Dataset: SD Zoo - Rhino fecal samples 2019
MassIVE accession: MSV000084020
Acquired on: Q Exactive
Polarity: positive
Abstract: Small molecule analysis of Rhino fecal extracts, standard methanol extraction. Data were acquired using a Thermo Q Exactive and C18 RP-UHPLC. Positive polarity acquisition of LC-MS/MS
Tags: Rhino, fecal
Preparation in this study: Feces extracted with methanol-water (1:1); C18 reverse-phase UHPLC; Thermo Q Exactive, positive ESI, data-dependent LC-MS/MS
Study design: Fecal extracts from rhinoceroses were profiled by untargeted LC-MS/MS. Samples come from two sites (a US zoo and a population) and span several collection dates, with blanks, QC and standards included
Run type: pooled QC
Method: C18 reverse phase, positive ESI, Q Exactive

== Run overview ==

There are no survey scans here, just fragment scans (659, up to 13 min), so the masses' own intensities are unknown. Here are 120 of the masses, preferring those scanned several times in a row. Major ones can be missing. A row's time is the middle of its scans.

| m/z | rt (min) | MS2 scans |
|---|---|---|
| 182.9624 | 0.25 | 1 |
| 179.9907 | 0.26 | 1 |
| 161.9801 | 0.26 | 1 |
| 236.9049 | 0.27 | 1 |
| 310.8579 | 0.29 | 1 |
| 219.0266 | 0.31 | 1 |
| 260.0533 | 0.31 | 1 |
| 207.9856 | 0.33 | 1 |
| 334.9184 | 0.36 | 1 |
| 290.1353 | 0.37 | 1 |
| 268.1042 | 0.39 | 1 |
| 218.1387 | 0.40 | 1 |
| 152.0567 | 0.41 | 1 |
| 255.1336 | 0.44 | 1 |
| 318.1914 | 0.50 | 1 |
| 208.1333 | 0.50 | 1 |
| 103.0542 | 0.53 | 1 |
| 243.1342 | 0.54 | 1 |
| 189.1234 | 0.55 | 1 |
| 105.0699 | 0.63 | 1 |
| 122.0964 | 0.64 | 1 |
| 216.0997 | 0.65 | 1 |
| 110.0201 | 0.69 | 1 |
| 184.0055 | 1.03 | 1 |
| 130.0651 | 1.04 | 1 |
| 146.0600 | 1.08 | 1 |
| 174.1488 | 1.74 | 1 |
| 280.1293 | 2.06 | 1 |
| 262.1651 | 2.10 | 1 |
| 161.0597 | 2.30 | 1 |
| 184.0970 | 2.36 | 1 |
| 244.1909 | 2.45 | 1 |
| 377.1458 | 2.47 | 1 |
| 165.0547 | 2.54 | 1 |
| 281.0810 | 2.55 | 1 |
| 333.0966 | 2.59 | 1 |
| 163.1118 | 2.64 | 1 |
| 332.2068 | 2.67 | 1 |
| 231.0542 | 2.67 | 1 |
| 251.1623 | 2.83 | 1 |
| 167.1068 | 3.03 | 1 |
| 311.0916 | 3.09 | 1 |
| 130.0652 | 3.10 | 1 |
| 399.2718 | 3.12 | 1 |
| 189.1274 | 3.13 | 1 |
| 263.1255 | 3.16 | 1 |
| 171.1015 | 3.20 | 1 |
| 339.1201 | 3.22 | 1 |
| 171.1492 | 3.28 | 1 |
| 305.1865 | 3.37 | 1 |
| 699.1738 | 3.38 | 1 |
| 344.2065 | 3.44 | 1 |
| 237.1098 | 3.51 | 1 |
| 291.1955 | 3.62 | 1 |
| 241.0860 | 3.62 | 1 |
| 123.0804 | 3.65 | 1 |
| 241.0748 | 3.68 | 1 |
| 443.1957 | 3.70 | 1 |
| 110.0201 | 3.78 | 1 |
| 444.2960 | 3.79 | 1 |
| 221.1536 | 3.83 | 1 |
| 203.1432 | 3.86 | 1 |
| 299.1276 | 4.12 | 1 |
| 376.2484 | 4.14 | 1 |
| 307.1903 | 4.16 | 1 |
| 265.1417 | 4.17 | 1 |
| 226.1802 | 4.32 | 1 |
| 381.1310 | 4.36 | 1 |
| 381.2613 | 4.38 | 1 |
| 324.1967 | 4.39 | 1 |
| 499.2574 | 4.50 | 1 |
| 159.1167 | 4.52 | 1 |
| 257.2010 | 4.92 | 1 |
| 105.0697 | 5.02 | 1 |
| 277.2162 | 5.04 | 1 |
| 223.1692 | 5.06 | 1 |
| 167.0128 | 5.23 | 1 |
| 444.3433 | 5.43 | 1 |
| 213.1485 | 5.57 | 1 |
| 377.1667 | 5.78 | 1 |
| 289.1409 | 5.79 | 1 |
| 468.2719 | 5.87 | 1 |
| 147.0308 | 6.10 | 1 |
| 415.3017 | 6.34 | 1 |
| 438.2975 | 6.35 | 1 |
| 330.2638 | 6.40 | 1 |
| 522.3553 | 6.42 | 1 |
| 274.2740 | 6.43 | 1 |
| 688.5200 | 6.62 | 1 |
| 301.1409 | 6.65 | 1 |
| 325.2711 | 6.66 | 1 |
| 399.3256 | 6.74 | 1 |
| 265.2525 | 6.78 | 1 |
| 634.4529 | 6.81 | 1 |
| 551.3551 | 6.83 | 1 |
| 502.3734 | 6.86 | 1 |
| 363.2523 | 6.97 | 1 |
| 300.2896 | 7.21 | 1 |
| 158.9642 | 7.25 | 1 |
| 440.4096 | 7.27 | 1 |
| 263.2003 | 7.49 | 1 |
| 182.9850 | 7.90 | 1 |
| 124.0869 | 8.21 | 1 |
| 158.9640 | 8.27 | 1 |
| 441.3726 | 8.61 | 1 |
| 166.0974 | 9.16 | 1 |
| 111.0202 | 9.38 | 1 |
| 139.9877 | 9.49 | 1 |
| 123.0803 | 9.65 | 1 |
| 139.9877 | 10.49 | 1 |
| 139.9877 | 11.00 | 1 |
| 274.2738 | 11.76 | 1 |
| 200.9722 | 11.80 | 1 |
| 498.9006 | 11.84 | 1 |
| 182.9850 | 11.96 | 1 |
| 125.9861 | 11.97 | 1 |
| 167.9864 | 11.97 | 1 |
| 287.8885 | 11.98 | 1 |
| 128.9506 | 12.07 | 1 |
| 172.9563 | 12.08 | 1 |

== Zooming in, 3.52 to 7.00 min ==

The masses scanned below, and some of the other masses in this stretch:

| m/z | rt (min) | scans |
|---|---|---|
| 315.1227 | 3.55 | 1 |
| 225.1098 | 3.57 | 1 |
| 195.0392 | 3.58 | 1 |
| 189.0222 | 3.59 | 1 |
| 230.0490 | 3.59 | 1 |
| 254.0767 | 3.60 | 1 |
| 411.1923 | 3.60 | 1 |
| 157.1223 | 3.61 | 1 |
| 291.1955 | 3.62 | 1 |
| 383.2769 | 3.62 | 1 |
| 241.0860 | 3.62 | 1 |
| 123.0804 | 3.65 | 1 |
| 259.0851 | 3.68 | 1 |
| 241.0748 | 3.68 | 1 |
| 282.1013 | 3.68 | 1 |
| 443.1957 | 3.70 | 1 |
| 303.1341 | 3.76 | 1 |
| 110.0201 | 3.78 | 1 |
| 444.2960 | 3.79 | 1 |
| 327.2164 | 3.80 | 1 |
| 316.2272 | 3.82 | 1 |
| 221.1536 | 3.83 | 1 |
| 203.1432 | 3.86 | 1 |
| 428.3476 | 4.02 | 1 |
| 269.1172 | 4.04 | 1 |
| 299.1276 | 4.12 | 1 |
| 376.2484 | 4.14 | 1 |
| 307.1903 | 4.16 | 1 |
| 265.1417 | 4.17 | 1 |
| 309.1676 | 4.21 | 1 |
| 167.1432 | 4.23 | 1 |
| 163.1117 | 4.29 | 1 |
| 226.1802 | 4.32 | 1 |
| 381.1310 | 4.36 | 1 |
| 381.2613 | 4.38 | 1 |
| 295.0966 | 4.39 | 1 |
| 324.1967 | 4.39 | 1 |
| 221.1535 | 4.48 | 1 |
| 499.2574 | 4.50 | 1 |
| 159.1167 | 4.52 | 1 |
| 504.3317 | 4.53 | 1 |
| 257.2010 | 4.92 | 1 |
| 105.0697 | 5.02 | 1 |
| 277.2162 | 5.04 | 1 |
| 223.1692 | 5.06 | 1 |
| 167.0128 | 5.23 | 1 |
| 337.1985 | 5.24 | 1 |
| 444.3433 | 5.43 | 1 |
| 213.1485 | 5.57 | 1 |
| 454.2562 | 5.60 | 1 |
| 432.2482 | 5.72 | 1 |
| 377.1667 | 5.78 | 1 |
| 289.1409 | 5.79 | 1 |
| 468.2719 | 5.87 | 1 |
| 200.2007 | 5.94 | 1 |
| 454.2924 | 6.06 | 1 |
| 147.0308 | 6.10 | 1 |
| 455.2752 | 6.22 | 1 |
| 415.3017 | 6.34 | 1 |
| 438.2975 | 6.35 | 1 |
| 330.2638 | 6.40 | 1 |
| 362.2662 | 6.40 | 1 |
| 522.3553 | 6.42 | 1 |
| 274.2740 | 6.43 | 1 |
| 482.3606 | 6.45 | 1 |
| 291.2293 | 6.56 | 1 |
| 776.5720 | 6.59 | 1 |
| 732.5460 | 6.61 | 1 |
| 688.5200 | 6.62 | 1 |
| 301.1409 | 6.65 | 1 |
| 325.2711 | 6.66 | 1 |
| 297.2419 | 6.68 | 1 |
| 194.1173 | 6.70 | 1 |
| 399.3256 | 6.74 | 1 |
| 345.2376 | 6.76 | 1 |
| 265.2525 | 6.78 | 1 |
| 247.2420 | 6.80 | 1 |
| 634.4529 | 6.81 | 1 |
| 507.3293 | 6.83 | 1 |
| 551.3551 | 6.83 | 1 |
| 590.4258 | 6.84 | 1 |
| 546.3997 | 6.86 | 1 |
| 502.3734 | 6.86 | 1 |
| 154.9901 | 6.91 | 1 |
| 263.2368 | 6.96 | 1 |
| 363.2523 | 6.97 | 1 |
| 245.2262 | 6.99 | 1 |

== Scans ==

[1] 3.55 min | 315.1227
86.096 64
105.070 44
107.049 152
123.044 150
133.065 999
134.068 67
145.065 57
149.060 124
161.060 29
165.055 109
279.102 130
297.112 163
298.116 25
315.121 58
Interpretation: C18H19O5+; most likely C18H18O5 as [M+H]+. No structure assigned. Confidence 0.99. Class: Furanoid lignans.
Annotated peaks: 105.070: C8H9+; 107.049: C7H7O+; 123.044: C7H7O2+; 133.065: C9H9O+; 145.065: C10H9O+; 149.060: C9H9O2+; 165.055: C9H9O3+; 279.102: C18H15O3+ (2 H2O lost); 297.112: C18H17O4+ (H2O lost); 315.121: C18H19O5+ (precursor)
Candidates for C18H18O5 [M+H]+, with the chance of each: 5-Hydroxyenterolactone, O=C1OCC(Cc2cccc(O)c2)C1Cc1cc(O)cc(O)c1 0.26; 4'-Hydroxyenterolactone, O=C1OCC(Cc2ccc(O)c(O)c2)C1Cc1cccc(O)c1 0.10; 4-Hydroxyenterolactone, O=C1OCC(Cc2cccc(O)c2)C1Cc1ccc(O)c(O)c1 0.08; 6'-Hydroxyenterolactone, O=C1OCC(Cc2cc(O)ccc2O)C1Cc1cccc(O)c1 0.04; 6-Hydroxyenterolactone, O=C1OCC(Cc2cccc(O)c2)C1Cc1cc(O)ccc1O 0.04; not listed 0.48

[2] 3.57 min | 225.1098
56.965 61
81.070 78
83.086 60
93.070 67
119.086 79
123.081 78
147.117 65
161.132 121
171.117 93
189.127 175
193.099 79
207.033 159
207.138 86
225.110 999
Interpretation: Tentative composition C10H18NaO4+. This scan alone may not settle the call.

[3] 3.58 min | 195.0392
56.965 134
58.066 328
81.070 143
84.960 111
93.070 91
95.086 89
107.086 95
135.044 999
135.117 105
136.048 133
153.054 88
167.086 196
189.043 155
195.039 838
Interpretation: No formula scored well. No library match.

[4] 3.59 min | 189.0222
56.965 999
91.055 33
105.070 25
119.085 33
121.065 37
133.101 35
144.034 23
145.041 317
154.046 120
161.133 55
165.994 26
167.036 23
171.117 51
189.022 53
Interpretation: No formula scored well. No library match.

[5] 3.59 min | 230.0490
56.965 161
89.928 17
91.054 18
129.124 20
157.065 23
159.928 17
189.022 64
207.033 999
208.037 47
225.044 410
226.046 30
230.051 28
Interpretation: Likely siloxane background ion. Confidence 0.95.

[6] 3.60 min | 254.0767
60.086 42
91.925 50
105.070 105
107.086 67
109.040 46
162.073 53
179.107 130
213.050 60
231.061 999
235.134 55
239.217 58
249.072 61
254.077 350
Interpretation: No formula scored well. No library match.

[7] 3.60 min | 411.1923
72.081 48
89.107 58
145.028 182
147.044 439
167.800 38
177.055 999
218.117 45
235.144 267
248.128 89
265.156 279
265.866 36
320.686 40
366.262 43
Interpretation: Likely COc1cc(C=CC(=O)NCCCCNC(=O)C=Cc2ccc(O)cc2)ccc1O (C23H26N2O5, [M+H]+). Confidence 0.72. Class: Cinnamic acids and derivatives.
Annotated peaks: 72.081: C4H10N+; 89.107: C4H13N2+; 145.028: C9H5O2+; 147.044: C9H7O2+ coumaroyl acylium; 177.055: C10H9O3+ feruloyl acylium; 218.117: C13H16NO2+ (*CCCCNC(=O)C=Cc1ccc(O)cc1); 235.144: C13H19N2O2+ (*NCCCCNC(=O)C=Cc1ccc(O)cc1); 248.128: C14H18NO3+ (*CCCCNC(=O)C=Cc1ccc(O)c(OC)c1); 265.156: C14H21N2O3+
Candidates for C23H26N2O5 [M+H]+, with the chance of each: COc1cc(C=CC(=O)NCCCCNC(=O)C=Cc2ccc(O)cc2)ccc1O 0.72; Coumaroyl feruloylputrescine, COc1cc(C=CC(=O)N(CCCCN)C(=O)C=Cc2ccc(O)cc2)ccc1O 0.04; not listed 0.24

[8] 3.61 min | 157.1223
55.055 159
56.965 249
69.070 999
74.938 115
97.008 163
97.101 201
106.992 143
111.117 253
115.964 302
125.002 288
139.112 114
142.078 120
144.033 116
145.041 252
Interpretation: C9H17O2+; most likely C9H16O2 as [M+H]+. No structure assigned.

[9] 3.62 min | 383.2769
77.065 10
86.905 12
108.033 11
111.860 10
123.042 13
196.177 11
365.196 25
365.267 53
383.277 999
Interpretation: Tentative composition C20H40NaO5+. This scan alone may not settle the call.

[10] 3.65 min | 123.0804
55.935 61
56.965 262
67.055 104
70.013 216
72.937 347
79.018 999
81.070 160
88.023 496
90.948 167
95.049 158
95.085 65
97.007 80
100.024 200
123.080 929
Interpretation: C8H11O+; most likely C8H10O as [M+H]+. No structure assigned.

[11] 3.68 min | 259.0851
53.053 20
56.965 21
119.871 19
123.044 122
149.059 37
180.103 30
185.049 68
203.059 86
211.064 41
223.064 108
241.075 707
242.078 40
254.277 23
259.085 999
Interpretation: Likely metal adduct ion. Confidence 0.90.

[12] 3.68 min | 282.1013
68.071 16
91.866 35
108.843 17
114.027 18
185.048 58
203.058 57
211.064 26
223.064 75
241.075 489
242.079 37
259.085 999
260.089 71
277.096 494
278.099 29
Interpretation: Likely metal adduct ion. Confidence 0.75.

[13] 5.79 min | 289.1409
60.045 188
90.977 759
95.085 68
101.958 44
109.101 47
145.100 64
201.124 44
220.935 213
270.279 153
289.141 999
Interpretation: Tentative composition C15H22NaO4+. May be an in-source fragment. Much of the strong signal is not assigned to this ion.

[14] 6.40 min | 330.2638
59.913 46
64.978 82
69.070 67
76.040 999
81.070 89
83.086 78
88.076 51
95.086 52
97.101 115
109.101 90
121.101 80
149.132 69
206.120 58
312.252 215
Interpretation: C18H36NO4+; most likely C18H35NO4 as [M+H]+. No structure assigned. Confidence 0.96. Class: Carboxylic acids and derivatives.
Annotated peaks: 69.070: C5H9+; 76.040: C2H6NO2+; 81.070: C6H9+; 83.086: C6H11+; 88.076: C4H10NO+; 95.086: C7H11+; 97.101: C7H13+; 109.101: C8H13+; 121.101: C9H13+; 149.132: C11H17+
Candidates for C18H35NO4 [M+H]+, with the chance of each: 3-hydroxyhexadecanoyl glycine, CCCCCCCCCCCCCC(O)CC(=O)NCC(=O)O 0.22; O=C(O)CNC(=O)CCCCCCCCCCCCCCCO (in silico) 0.07; not listed 0.71

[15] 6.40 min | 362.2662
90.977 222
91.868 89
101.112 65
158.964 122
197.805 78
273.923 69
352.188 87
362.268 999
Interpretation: Tentative composition C20H37NNaO3+. Another ion of the same compound would help confirm this.

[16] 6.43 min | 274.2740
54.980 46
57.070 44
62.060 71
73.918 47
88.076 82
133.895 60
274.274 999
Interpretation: Ion formula C16H36NO2+; adduct and structure open. Confidence 1.00.
Annotated peaks: 57.070: C4H9+; 62.060: C2H8NO+; 88.076: C4H10NO+; 274.274: C16H36NO2+ (precursor)

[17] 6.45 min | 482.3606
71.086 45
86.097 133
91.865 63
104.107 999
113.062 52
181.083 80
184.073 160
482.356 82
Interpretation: Likely the lipid LPC O-16:0 (C24H52NO6P, [M+H]+). Confidence 0.82.
Annotated peaks: 71.086: C5H11+; 86.097: C5H12N+; 104.107: C5H14NO+; 184.073: C5H15NO4P+; 482.356: C24H53NO6P+ (precursor)

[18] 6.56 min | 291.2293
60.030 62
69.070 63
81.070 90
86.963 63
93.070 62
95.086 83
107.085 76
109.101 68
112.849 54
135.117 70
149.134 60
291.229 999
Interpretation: C17H32NaO2+; most likely C17H32O2 as [M+Na]+. No structure assigned. Another ion of the same compound would help confirm this. Confidence 0.80.
Annotated peaks: 69.070: C5H9+; 81.070: C6H9+; 93.070: C7H9+; 95.086: C7H11+; 107.085: C8H11+; 109.101: C8H13+; 135.117: C10H15+; 291.229: C17H32NaO2+ (precursor)

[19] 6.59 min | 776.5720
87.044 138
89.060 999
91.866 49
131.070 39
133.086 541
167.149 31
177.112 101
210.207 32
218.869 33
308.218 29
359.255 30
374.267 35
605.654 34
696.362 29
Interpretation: Tentative composition C38H82NO14+. Confidence 0.50. Class: Organooxygen compounds.
Annotated peaks: 87.044: C4H7O2+; 89.060: C4H9O2+; 133.086: C6H13O3+; 177.112: C8H17O4+
Candidates for C38H78O14 [M+NH4]+, with the chance of each: CCCCCCCCCCCCOCCOCCOCCOCCOCCOCCOCCOCCOCCOCCOCCOCCOCCO 0.42; not listed 0.58

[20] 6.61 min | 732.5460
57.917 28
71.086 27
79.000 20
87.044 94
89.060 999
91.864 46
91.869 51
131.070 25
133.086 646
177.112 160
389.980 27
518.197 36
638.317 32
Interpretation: Tentatively CCCCCCCCCCCCOCCOCCOCCOCCOCCOCCOCCOCCOCCOCCOCCOCCO or a related isomer (C36H74O13, [M+NH4]+). Confidence 0.58. Class: Organooxygen compounds.
Annotated peaks: 87.044: C4H7O2+; 89.060: C4H9O2+; 133.086: C6H13O3+; 177.112: C8H17O4+

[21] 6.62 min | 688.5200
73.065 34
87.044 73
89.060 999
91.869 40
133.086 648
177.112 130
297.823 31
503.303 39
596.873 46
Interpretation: C34H74NO12+; most likely C34H70O12 as [M+NH4]+. No structure assigned. Confidence 0.88. Class: Organooxygen compounds.
Annotated peaks: 87.044: C4H7O2+; 89.060: C4H9O2+; 133.086: C6H13O3+; 177.112: C8H17O4+
Candidates for C34H70O12 [M+NH4]+, with the chance of each: CCCCCCCCCCCCOCCOCCOCCOCCOCCOCCOCCOCCOCCOCCOCCO 0.36; CCCCCCCCCCC(C)OCCOCCOCCOCCOCCOCCOCCOCCOCCOCCOCCO (in silico) 0.04; not listed 0.60

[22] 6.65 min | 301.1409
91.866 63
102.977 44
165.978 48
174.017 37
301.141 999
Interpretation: Tentative composition C16H22NaO4+. This scan alone may not settle the call.

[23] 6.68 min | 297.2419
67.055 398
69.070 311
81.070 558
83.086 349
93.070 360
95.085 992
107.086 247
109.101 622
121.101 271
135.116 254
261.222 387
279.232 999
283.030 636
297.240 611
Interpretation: Losses from the precursor: H2O to 279.232, 2 H2O to 261.222. Fragments with one fitting formula: 135.116 C10H15+, 121.101 C9H13+, 109.101 C8H13+, 107.086 C8H11+, 95.085 C7H11+, 93.070 C7H9+, 83.086 C6H11+, 81.070 C6H9+, 69.070 C5H9+, 67.055 C5H7+. No formula scored well. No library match.

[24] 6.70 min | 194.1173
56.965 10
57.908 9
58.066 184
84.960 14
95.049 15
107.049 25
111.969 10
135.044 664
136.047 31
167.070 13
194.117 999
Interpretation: Tentatively (4-carboxyphenyl)methyl-trimethylazanium, C[N+](C)(C)Cc1ccc(C(=O)O)cc1 (C11H16NO2, [M]+). Confidence 0.58.
Annotated peaks: 58.066: C3H8N+; 135.044: C8H7O2+ (C3H9N lost); 194.117: C11H16NO2+ (precursor)
Candidates for C11H16NO2 [M]+, with the chance of each: (4-carboxyphenyl)methyl-trimethylazanium, C[N+](C)(C)Cc1ccc(C(=O)O)cc1 0.58; (3-carboxyphenyl)methyl-trimethylazanium, C[N+](C)(C)Cc1cccc(C(=O)O)c1 0.06; not listed 0.36

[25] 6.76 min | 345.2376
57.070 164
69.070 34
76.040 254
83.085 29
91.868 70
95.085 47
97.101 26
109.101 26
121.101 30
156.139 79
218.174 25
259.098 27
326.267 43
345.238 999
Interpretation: Fragments with one fitting formula: 156.139 C9H18NO+, 121.101 C9H13+, 109.101 C8H13+, 97.101 C7H13+, 95.085 C7H11+, 83.085 C6H11+, 76.040 C2H6NO2+, 69.070 C5H9+. No formula scored well. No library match.

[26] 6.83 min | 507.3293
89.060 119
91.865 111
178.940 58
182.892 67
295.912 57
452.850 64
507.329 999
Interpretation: Ion formula C27H48NaO7+; adduct and structure open. Another ion of the same compound would help confirm this.

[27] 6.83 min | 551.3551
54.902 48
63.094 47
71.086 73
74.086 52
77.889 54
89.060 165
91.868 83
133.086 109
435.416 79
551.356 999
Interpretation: Ion formula C29H52NaO8+; adduct and structure open. Another ion of the same compound would help confirm this.

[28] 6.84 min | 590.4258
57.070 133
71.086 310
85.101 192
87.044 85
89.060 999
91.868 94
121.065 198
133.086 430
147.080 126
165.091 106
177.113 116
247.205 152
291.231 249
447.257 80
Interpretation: Tentatively CCCCCCCCCc1ccc(OCCOCCOCCOCCOCCOCCOCCOCCO)cc1 or a related isomer (C31H56O9, [M+NH4]+). Confidence 0.53. Class: Phenol ethers.
Annotated peaks: 57.070: C4H9+; 71.086: C5H11+; 85.101: C6H13+; 87.044: C4H7O2+; 121.065: C8H9O+; 147.080: C10H11O+; 165.091: C10H13O2+; 247.205: C17H27O+; 291.231: C19H31O2+
Candidates for C31H56O9 [M+NH4]+, with the chance of each: CCCCCCCCCc1ccc(OCCOCCOCCOCCOCCOCCOCCOCCO)cc1 0.42; CCCCCCC(C)(C)c1ccc(OCCOCCOCCOCCOCCOCCOCCOCCO)cc1 0.07; CCC(C)CCC(CC)c1ccc(OCCOCCOCCOCCOCCOCCOCCOCCO)cc1 0.03; not listed 0.48

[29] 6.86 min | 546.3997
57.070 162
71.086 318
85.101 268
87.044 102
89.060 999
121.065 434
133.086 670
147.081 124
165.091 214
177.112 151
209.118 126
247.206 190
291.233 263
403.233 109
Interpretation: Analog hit: Nonoxynol-9 | CCCCCCCCCc1ccc(OCCOCCOCCOCCOCCOCCOCCOCCOCCO)cc1 | [M+NH4]+ | delta -88.0524 | -C4H8O2. Likely C29H52O8, observed as [M+NH4]+. The formula is firmer than the structure.
Annotated peaks: 57.070: C4H9+; 71.086: C5H11+; 85.101: C6H13+; 87.044: C4H7O2+; 121.065: C8H9O+; 147.081: C10H11O+; 165.091: C10H13O2+; 209.118: C12H17O3+; 247.206: C17H27O+; 291.233: C19H31O2+; 403.233: C20H35O8+

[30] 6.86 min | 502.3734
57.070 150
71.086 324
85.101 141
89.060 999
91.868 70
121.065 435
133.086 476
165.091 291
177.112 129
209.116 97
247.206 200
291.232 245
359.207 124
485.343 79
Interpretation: C27H52NO7+; most likely C27H48O7 as [M+NH4]+. No structure assigned. Confidence 0.97. Class: Benzene and substituted derivatives.
Annotated peaks: 57.070: C4H9+; 71.086: C5H11+; 85.101: C6H13+; 121.065: C8H9O+; 165.091: C10H13O2+; 209.116: C12H17O3+; 247.206: C17H27O+; 359.207: C18H31O7+
Candidates for C27H48O7 [M+NH4]+, with the chance of each: CCCCCCC(C)(C)c1ccc(OCCOCCOCCOCCOCCOCCO)cc1 0.21; CCCCCCCCCc1ccc(OCCOCCOCCOCCOCCOCCO)cc1 0.14; not listed 0.65

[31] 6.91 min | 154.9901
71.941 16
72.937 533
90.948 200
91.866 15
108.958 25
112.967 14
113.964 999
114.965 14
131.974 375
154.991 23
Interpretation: Likely inorganic or metal-containing ion. Confidence 0.80.

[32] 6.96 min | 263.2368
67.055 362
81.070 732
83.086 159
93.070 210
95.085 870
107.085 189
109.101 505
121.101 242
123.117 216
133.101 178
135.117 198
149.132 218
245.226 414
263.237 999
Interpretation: Ion formula C18H31O+; adduct and structure open. Confidence 1.00. Class: Fatty Acyls.
Annotated peaks: 67.055: C5H7+; 81.070: C6H9+; 83.086: C6H11+; 93.070: C7H9+; 95.085: C7H11+; 107.085: C8H11+; 109.101: C8H13+; 121.101: C9H13+; 123.117: C9H15+; 133.101: C10H13+; 135.117: C10H15+; 149.132: C11H17+; 245.226: C18H29+ (H2O lost); 263.237: C18H31O+ (precursor)

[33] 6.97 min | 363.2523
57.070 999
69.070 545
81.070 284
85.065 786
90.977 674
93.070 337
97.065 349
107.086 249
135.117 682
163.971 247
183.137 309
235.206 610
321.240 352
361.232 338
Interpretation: Tentative composition C22H35O4+. This scan alone may not settle the call. Confidence 0.85.
Annotated peaks: 57.070: C4H9+; 69.070: C5H9+; 81.070: C6H9+; 85.065: C5H9O+; 93.070: C7H9+; 97.065: C6H9O+; 107.086: C8H11+; 135.117: C10H15+; 183.137: C11H19O2+; 235.206: C16H27O+

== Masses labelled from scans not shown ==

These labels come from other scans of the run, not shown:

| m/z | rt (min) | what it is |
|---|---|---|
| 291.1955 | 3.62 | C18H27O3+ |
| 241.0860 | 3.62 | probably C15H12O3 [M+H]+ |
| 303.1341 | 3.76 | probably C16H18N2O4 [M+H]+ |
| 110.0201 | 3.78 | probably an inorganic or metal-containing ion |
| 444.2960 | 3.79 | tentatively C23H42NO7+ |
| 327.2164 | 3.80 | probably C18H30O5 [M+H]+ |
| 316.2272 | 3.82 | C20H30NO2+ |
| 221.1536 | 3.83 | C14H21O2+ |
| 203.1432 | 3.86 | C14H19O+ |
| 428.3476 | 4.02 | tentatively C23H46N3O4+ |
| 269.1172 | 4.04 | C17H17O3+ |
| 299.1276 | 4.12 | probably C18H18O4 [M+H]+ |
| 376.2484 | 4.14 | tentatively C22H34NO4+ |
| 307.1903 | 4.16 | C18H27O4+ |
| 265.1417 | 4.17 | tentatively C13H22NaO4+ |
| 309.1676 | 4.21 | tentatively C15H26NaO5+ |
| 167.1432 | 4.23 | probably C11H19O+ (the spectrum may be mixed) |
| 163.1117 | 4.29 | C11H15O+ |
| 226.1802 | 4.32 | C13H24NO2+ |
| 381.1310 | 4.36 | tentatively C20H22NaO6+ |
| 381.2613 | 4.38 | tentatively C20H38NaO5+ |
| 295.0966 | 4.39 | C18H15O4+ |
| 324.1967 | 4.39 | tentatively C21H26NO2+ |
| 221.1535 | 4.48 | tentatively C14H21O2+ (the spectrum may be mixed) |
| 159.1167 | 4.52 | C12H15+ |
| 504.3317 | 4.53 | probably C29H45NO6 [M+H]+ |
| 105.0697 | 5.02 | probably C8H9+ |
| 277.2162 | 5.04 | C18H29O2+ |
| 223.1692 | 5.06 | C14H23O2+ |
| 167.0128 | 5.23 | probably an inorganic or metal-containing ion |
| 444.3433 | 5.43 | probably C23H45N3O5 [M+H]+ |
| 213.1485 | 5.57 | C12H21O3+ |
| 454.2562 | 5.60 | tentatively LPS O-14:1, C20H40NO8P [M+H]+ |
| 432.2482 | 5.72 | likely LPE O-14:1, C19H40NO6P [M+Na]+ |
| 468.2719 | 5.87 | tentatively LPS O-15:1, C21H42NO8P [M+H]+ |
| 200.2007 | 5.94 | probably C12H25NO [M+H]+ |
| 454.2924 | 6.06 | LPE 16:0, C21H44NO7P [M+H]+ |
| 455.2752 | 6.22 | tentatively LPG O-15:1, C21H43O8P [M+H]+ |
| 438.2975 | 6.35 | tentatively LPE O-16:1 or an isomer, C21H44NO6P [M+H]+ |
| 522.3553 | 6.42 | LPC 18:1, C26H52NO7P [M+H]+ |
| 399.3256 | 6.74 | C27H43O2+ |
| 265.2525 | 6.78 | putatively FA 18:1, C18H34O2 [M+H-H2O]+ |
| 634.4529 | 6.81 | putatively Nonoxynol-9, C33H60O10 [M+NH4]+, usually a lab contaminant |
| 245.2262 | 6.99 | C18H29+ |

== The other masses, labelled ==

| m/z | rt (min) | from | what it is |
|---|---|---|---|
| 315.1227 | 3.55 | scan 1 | probably C18H18O5 [M+H]+ |
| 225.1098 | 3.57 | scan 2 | tentatively C10H18NaO4+ |
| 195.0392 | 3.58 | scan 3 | unknown |
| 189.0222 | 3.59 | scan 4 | unknown |
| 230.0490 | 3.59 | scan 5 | probably a siloxane background ion |
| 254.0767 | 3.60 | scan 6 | unknown |
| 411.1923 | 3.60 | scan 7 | likely COc1cc(C=CC(=O)NCCCCNC(=O)C=Cc2ccc(O)cc2)ccc1O, C23H26N2O5 [M+H]+ |
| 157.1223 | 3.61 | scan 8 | probably C9H16O2 [M+H]+ |
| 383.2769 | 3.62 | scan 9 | tentatively C20H40NaO5+ |
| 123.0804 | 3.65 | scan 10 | probably C8H10O [M+H]+ |
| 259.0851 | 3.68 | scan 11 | probably a metal adduct ion |
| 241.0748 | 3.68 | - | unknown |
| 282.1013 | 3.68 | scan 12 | probably a metal adduct ion |
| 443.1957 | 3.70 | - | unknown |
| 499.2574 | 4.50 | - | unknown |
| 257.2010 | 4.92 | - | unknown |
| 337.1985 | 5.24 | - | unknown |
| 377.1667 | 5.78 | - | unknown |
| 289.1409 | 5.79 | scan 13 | tentatively C15H22NaO4+ (the spectrum may be mixed) |
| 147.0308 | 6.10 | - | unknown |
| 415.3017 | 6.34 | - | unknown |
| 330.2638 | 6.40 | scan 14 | probably C18H35NO4 [M+H]+ |
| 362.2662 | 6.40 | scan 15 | tentatively C20H37NNaO3+ |
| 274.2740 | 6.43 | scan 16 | C16H36NO2+ |
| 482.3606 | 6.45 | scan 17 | likely LPC O-16:0, C24H52NO6P [M+H]+ |
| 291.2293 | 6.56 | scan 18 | probably C17H32O2 [M+Na]+ |
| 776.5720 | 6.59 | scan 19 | tentatively C38H82NO14+ |
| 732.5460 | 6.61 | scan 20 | tentatively CCCCCCCCCCCCOCCOCCOCCOCCOCCOCCOCCOCCOCCOCCOCCOCCO or an isomer, C36H74O13 [M+NH4]+, usually a lab contaminant |
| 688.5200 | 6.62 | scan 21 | probably C34H70O12 [M+NH4]+ |
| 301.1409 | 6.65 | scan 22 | tentatively C16H22NaO4+ |
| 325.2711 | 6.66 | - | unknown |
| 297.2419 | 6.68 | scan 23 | unknown |
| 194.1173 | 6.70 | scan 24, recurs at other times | tentatively (4-carboxyphenyl)methyl-trimethylazanium, C11H16NO2 [M]+, usually a lab contaminant (perhaps background, or a peak's tail) |
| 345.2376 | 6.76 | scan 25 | unknown |
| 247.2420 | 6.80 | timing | probably [M+H-2H2O]+ of the molecule that gives 265.2525 (putatively FA 18:1) |
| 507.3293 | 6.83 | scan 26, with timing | probably [M+Na]+ of the molecule that gives 502.3734 (C27H48O7) |
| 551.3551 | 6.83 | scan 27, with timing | probably [M+Na]+ of the molecule that gives 546.3997 (C29H52O8) |
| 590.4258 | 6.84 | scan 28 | tentatively CCCCCCCCCc1ccc(OCCOCCOCCOCCOCCOCCOCCOCCO)cc1 or an isomer, C31H56O9 [M+NH4]+, usually a lab contaminant |
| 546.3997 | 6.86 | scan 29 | probably C29H52O8 [M+NH4]+ |
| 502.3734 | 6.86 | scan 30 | probably C27H48O7 [M+NH4]+ |
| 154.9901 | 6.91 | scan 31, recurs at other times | probably an inorganic or metal-containing ion (perhaps background, or a peak's tail) |
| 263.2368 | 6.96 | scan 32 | C18H31O+ |
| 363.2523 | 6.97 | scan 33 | tentatively C22H35O4+ |

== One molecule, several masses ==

- At 6.78 min, 2 masses probably come from one molecule, putatively FA 18:1 (C18H34O2): 265.2525 [M+H-H2O]+ and 247.2420 [M+H-2H2O]+.
- At 6.86 min, 2 masses probably come from one molecule, C29H52O8: 546.3997 [M+NH4]+ and 551.3551 [M+Na]+.
- At 6.86 min, 2 masses probably come from one molecule, C27H48O7: 502.3734 [M+NH4]+ and 507.3293 [M+Na]+.